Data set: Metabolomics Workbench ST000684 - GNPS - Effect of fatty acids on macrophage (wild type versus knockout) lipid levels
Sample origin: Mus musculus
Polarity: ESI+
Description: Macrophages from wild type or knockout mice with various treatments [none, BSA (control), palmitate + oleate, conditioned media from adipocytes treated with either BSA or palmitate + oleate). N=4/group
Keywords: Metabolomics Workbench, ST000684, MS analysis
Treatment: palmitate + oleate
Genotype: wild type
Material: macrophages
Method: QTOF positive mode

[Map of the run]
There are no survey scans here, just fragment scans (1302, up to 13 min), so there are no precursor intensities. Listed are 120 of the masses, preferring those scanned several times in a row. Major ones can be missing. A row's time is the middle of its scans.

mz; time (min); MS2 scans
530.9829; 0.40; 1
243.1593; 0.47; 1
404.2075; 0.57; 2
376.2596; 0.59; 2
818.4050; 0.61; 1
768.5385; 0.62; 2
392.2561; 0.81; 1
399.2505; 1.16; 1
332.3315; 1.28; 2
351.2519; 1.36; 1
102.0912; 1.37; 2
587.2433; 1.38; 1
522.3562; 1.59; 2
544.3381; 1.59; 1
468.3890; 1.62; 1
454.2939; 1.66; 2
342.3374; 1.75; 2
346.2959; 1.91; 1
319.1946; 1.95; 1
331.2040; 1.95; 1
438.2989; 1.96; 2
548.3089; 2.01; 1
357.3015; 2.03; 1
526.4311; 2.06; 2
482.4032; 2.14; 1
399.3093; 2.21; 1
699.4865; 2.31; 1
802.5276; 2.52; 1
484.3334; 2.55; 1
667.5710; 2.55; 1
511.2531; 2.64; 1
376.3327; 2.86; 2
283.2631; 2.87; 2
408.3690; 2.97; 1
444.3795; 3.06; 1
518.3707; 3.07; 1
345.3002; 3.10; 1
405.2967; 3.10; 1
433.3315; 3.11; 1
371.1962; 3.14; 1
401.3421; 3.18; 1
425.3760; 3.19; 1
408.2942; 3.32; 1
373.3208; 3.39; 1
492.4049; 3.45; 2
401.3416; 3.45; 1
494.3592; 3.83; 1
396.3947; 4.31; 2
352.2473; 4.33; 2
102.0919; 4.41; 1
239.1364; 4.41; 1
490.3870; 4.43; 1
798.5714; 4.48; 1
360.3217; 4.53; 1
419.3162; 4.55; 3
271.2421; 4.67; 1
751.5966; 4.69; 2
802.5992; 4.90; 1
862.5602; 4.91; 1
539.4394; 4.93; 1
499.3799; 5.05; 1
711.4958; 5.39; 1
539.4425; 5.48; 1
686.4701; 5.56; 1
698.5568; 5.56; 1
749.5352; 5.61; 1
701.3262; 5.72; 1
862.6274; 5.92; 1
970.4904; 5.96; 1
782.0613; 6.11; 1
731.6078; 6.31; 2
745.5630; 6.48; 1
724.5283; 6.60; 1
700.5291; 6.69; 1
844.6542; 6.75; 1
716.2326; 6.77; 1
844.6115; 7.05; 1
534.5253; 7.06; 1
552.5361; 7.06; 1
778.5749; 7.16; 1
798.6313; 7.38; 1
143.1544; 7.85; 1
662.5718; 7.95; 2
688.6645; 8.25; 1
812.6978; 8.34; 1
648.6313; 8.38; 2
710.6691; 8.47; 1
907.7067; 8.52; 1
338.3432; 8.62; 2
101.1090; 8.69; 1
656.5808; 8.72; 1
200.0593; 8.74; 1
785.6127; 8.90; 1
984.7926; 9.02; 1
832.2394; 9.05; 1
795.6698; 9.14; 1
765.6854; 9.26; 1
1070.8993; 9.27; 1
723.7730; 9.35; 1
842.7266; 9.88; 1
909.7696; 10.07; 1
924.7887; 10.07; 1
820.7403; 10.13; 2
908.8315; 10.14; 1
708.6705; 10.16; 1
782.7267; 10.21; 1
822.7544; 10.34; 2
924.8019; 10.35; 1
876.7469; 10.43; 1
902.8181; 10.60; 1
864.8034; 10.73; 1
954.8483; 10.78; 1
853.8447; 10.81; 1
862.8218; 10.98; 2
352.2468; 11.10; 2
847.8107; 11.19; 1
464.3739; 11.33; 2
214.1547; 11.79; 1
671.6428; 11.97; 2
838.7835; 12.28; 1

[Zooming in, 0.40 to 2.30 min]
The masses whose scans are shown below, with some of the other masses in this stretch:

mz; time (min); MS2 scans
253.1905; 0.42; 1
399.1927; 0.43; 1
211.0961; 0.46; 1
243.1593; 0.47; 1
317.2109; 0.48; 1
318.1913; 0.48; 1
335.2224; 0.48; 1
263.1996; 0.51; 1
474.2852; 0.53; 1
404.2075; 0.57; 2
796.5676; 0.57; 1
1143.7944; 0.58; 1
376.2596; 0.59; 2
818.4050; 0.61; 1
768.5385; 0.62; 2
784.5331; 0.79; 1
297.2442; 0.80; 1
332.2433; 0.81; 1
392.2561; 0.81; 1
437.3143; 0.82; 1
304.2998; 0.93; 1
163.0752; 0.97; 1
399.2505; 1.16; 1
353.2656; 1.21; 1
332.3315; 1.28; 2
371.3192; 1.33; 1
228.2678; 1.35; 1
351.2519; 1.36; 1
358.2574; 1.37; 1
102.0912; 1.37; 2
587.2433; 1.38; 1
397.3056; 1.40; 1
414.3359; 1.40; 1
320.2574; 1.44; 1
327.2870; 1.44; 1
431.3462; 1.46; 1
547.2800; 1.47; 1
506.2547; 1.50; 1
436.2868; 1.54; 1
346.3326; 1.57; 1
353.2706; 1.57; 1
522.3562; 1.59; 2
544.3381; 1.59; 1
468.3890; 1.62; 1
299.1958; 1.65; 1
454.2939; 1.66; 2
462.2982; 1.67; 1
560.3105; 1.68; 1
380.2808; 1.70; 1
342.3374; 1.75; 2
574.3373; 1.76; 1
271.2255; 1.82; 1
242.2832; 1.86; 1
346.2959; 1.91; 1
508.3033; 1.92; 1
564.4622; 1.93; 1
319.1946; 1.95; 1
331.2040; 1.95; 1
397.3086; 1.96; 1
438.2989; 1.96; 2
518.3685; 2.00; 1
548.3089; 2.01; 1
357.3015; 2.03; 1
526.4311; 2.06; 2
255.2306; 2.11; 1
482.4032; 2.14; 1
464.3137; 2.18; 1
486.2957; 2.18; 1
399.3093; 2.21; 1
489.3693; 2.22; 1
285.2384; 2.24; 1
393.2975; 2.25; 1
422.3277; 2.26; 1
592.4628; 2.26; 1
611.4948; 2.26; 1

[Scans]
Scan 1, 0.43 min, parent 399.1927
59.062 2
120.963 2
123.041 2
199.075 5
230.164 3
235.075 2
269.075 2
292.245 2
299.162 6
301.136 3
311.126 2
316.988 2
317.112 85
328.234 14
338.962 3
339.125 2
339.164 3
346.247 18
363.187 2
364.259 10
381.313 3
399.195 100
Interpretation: Candidate ion formulas, none certain: C22H27N2O5+ 0.12.

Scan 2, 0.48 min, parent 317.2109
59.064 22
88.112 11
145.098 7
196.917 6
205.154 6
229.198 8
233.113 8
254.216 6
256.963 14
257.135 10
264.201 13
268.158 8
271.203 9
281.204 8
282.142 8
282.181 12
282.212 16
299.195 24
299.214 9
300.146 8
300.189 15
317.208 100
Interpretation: Ion formula probably C20H29O3+.

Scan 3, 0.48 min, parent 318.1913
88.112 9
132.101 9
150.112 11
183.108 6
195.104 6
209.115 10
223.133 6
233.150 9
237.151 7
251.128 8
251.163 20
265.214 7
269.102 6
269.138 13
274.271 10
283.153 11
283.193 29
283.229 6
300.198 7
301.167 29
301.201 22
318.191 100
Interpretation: Ion formula probably C15H28NO6+. The call may need more than this one scan.

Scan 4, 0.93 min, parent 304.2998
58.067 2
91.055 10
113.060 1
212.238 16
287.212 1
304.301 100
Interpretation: Composition C21H38N+; not identified further. Class: Benzene and substituted derivatives. A better scan would help confirm this.
Fragment ions:
  212.238 C14H30N+ (C7H8 lost)
  304.301 C21H38N+ (precursor)

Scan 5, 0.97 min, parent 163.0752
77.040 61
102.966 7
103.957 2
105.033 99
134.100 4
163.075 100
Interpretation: Ion formula probably C10H11O2+. A better scan would help confirm this.
Ranked candidates for C10H10O2 [M+H]+:
  Benzoylacetone, CC(=O)CC(=O)c1ccccc1 (0.22)
  other (0.78)
Fragment ions:
  105.033 C7H5O+ (C3H6O lost)
  163.075 C10H11O2+ (precursor)

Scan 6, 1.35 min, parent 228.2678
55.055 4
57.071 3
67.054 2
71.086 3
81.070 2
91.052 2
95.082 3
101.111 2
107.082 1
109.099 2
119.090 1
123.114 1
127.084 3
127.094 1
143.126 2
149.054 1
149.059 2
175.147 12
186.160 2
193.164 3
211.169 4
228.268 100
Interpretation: Ion formula probably C15H34N+. The call may need more than this one scan.

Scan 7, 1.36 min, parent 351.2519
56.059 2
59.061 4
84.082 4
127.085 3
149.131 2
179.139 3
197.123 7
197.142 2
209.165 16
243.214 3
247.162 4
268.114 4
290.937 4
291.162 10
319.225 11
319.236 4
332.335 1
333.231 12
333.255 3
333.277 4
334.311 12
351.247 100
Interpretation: Mass differences fit CH4O to 319.225. Low-mass fragments fit 59.061 C2H7N2+.

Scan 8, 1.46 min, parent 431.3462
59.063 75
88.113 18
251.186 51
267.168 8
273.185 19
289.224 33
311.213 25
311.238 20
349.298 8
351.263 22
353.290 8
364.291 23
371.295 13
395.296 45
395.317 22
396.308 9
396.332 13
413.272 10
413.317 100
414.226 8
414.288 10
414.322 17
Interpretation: Low-mass fragments fit 88.113 C5H14N+.

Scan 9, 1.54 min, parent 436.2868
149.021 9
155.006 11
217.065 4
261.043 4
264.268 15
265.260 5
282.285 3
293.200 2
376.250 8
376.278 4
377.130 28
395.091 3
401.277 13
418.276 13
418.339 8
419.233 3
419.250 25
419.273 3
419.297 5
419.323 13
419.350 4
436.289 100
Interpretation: Mass differences fit H2O to 418.276.

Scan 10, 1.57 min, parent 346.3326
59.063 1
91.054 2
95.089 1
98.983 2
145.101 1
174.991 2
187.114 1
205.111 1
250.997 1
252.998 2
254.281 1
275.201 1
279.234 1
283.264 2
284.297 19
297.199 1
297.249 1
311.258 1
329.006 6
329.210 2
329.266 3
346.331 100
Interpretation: Ion formula probably C20H44NO3+.

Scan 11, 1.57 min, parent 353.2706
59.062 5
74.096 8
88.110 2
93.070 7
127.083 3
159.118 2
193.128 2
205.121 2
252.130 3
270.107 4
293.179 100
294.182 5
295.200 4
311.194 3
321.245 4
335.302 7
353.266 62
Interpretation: Low-mass fragments fit 93.070 C7H9+, 74.096 C4H12N+.

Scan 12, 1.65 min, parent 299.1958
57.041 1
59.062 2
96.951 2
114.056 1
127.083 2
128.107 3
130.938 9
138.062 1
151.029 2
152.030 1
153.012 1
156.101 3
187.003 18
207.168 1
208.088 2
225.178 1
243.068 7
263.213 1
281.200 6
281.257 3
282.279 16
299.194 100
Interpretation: Unknown.

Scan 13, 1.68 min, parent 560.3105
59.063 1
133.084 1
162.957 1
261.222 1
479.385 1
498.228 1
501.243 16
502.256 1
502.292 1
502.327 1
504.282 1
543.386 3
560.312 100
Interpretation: Ion formula probably C26H52KNO7P+. This ion alone may not settle the call.

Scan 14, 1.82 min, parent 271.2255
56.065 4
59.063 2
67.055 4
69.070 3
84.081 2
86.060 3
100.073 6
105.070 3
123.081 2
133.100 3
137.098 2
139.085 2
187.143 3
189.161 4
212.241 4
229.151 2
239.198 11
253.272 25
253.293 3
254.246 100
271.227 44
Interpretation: Ion formula probably C16H31O3+. A better scan would help confirm this. Some main peaks are unassigned, so the spectrum may be mixed.

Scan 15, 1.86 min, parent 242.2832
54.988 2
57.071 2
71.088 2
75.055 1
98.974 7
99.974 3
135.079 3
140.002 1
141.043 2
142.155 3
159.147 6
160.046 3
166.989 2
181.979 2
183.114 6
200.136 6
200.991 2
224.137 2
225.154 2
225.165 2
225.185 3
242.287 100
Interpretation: Unknown.

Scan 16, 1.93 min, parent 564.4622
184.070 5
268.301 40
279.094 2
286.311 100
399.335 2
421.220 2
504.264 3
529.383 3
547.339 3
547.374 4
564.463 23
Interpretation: Candidate ion formulas, none certain: C34H62NO5+ 0.61. Under C34H62NO5+: fragments: 286.311 C18H40NO+, 268.301 C18H38N+.

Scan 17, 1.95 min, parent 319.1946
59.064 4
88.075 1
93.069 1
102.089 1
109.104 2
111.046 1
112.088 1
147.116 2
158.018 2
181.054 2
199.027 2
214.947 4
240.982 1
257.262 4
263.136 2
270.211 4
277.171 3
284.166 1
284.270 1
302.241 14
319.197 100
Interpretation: Low-mass fragments fit 93.069 C7H9+, 88.075 C4H10NO+.

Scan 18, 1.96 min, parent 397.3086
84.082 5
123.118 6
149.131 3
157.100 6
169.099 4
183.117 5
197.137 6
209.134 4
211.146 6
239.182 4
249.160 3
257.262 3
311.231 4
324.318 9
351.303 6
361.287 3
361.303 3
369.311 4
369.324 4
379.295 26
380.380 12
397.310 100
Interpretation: Mass differences fit 2 H2O to 361.287, CH2O2 to 351.303. Low-mass fragments fit 157.100 C12H13+.

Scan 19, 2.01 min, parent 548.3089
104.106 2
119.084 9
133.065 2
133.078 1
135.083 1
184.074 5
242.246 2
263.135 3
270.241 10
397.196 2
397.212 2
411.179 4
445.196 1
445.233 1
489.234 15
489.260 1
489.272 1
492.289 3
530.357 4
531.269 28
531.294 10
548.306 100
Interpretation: Mass differences fit C3H9N to 489.234. Low-mass fragments fit 104.106 C5H14NO+.

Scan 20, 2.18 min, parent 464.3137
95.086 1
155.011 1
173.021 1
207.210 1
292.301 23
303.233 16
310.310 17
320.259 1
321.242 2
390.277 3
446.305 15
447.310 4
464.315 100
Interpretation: [M+H]+ of LPE O-18:2, C23H46NO6P.
Fragment ions:
  155.011 C3H8O5P+
  173.021 C3H10O6P+
  292.301 C20H38N+ (C3H9O6P lost)
  303.233 C20H31O2+
  310.310 C20H40NO+ (C3H7O5P lost)
  320.259 C20H34NO2+
  321.242 C20H33O3+
  390.277 C20H41NO4P+ (C3H6O2 lost)
  446.305 C23H45NO5P+ (H2O lost)
  464.315 C23H47NO6P+ (precursor)

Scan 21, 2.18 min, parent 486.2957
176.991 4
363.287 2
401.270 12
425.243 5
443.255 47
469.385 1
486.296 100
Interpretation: Elutes with scan 20, and together they fit one molecule, C23H46NO6P, as [M+H]+ there and [M+Na]+ here. Likely the lipid LPE O-18:2 (C23H46NO6P, [M+Na]+).
Fragment ions:
  425.243 C21H39NaO5P+ (C2H7NO lost)
  443.255 C21H41NaO6P+ (C2H5N lost)
  486.296 C23H46NNaO6P+ (precursor)

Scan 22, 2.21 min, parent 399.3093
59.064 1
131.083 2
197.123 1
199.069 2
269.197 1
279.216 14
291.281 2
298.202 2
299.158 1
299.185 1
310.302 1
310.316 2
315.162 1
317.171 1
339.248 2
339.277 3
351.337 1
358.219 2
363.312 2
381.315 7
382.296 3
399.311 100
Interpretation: Ion formula probably C21H44NaO5+. This ion alone may not settle the call.

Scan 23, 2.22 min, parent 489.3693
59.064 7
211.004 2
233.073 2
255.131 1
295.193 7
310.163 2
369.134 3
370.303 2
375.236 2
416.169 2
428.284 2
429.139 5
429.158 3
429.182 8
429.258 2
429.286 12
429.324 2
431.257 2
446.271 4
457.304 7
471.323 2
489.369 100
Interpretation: Ion formula probably C29H49N2O4+.

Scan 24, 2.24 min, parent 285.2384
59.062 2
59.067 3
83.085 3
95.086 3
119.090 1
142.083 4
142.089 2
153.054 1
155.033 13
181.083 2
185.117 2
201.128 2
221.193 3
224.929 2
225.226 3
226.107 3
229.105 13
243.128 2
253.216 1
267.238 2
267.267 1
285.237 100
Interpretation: Unassigned.

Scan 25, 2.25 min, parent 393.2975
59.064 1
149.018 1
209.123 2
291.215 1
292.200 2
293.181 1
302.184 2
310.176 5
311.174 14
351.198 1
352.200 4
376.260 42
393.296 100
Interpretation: Ion formula probably C22H42NaO4+. This ion alone may not settle the call.

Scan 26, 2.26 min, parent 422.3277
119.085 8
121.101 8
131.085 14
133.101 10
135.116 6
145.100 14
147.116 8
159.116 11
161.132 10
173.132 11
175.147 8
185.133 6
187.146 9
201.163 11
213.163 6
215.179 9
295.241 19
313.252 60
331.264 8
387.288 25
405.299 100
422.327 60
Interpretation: C25H44NO4+; most likely C25H40O4 as [M+NH4]+. No structure assigned. Class: Glycerolipids.
Fragment ions:
  119.085 C9H11+
  121.101 C9H13+
  131.085 C10H11+
  133.101 C10H13+
  135.116 C10H15+
  147.116 C11H15+
  161.132 C12H17+
  173.132 C13H17+
  185.133 C14H17+
  213.163 C16H21+
  215.179 C16H23+
  295.241 C22H31+
  313.252 C22H33O+
  331.264 C22H35O2+ (C3H9NO2 lost)
  387.288 C25H39O3+ (H2O + NH3 lost)
  405.299 C25H41O4+ (NH3 lost)
  422.327 C25H44NO4+ (precursor)

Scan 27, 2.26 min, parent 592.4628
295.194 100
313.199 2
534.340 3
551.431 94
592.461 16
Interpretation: Candidate ion formulas, none certain: C32H66NO6S+ 0.25.

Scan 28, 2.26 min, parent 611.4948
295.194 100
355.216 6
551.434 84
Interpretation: Candidate ion formulas, none certain: C42H63N2O+ 0.27.

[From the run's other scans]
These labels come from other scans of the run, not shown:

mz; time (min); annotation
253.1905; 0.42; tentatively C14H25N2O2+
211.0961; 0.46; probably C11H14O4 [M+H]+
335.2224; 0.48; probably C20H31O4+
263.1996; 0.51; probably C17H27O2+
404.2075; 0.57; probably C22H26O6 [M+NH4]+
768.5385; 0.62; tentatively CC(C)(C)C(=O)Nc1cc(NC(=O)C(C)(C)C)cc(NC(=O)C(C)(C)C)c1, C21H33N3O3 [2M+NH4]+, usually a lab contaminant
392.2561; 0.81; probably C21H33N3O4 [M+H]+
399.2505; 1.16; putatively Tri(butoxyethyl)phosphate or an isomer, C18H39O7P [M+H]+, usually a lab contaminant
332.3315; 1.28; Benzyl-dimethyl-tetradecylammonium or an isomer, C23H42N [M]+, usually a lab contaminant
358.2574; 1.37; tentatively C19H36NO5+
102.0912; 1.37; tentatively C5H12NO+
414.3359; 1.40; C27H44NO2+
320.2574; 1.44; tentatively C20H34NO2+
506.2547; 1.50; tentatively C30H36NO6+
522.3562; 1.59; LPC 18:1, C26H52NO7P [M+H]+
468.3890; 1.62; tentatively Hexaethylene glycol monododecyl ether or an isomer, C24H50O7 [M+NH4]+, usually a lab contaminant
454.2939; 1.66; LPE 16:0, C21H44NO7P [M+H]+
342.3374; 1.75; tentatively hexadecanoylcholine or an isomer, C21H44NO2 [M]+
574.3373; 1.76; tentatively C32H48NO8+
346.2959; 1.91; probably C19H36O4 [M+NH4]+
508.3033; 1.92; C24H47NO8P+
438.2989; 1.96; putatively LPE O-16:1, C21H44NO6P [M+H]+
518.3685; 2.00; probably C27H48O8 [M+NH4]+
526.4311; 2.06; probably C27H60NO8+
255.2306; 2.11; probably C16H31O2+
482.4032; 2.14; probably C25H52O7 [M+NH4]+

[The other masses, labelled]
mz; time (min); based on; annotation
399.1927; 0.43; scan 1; unknown
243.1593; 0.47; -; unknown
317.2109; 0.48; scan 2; tentatively C20H29O3+
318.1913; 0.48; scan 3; tentatively C15H28NO6+
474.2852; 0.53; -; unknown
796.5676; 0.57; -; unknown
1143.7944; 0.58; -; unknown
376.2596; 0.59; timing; probably [M+H]+ of the molecule that gives 768.5385 (C21H33N3O3), usually a lab contaminant
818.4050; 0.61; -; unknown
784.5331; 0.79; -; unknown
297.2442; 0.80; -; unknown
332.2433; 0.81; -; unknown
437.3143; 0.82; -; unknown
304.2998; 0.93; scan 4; probably C21H38N+
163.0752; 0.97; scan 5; tentatively C10H11O2+
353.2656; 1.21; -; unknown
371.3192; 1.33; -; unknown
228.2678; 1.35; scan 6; tentatively C15H34N+
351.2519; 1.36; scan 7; unknown
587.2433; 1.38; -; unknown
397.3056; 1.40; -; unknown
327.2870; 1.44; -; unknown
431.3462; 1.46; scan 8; unknown
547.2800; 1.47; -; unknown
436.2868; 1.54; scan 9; unknown
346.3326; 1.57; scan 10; tentatively C20H44NO3+
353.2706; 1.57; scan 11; unknown
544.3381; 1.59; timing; probably [M+Na]+ of the molecule that gives 522.3562 (LPC 18:1)
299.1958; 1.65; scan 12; unknown
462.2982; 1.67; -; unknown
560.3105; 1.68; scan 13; tentatively C26H52KNO7P+
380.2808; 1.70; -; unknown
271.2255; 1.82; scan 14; tentatively C16H31O3+ (the spectrum may be mixed)
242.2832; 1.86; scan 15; unknown
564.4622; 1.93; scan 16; unknown
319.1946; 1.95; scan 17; unknown
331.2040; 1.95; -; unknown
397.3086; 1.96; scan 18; unknown
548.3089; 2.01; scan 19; unknown
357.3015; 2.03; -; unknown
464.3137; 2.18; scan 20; LPE O-18:2, C23H46NO6P [M+H]+
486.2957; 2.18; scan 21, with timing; probably [M+Na]+ of the molecule that gives 464.3137 (LPE O-18:2)
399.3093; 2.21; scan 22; tentatively C21H44NaO5+
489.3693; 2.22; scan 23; tentatively C29H49N2O4+
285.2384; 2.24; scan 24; unknown
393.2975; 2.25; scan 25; tentatively C22H42NaO4+
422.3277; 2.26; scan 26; probably C25H40O4 [M+NH4]+
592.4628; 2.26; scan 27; unknown
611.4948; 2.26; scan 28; unknown

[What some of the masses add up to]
- At 0.62 min, 2 masses probably come from one molecule, tentatively CC(C)(C)C(=O)Nc1cc(NC(=O)C(C)(C)C)cc(NC(=O)C(C)(C)C)c1 (C21H33N3O3), usually a lab contaminant: 768.5385 [2M+NH4]+ and 376.2596 [M+H]+.
- At 1.59 min, 2 masses probably come from one molecule, LPC 18:1 (C26H52NO7P): 522.3562 [M+H]+ and 544.3381 [M+Na]+.
- At 2.18 min, 2 masses probably come from one molecule, LPE O-18:2 (C23H46NO6P): 464.3137 [M+H]+ and 486.2957 [M+Na]+.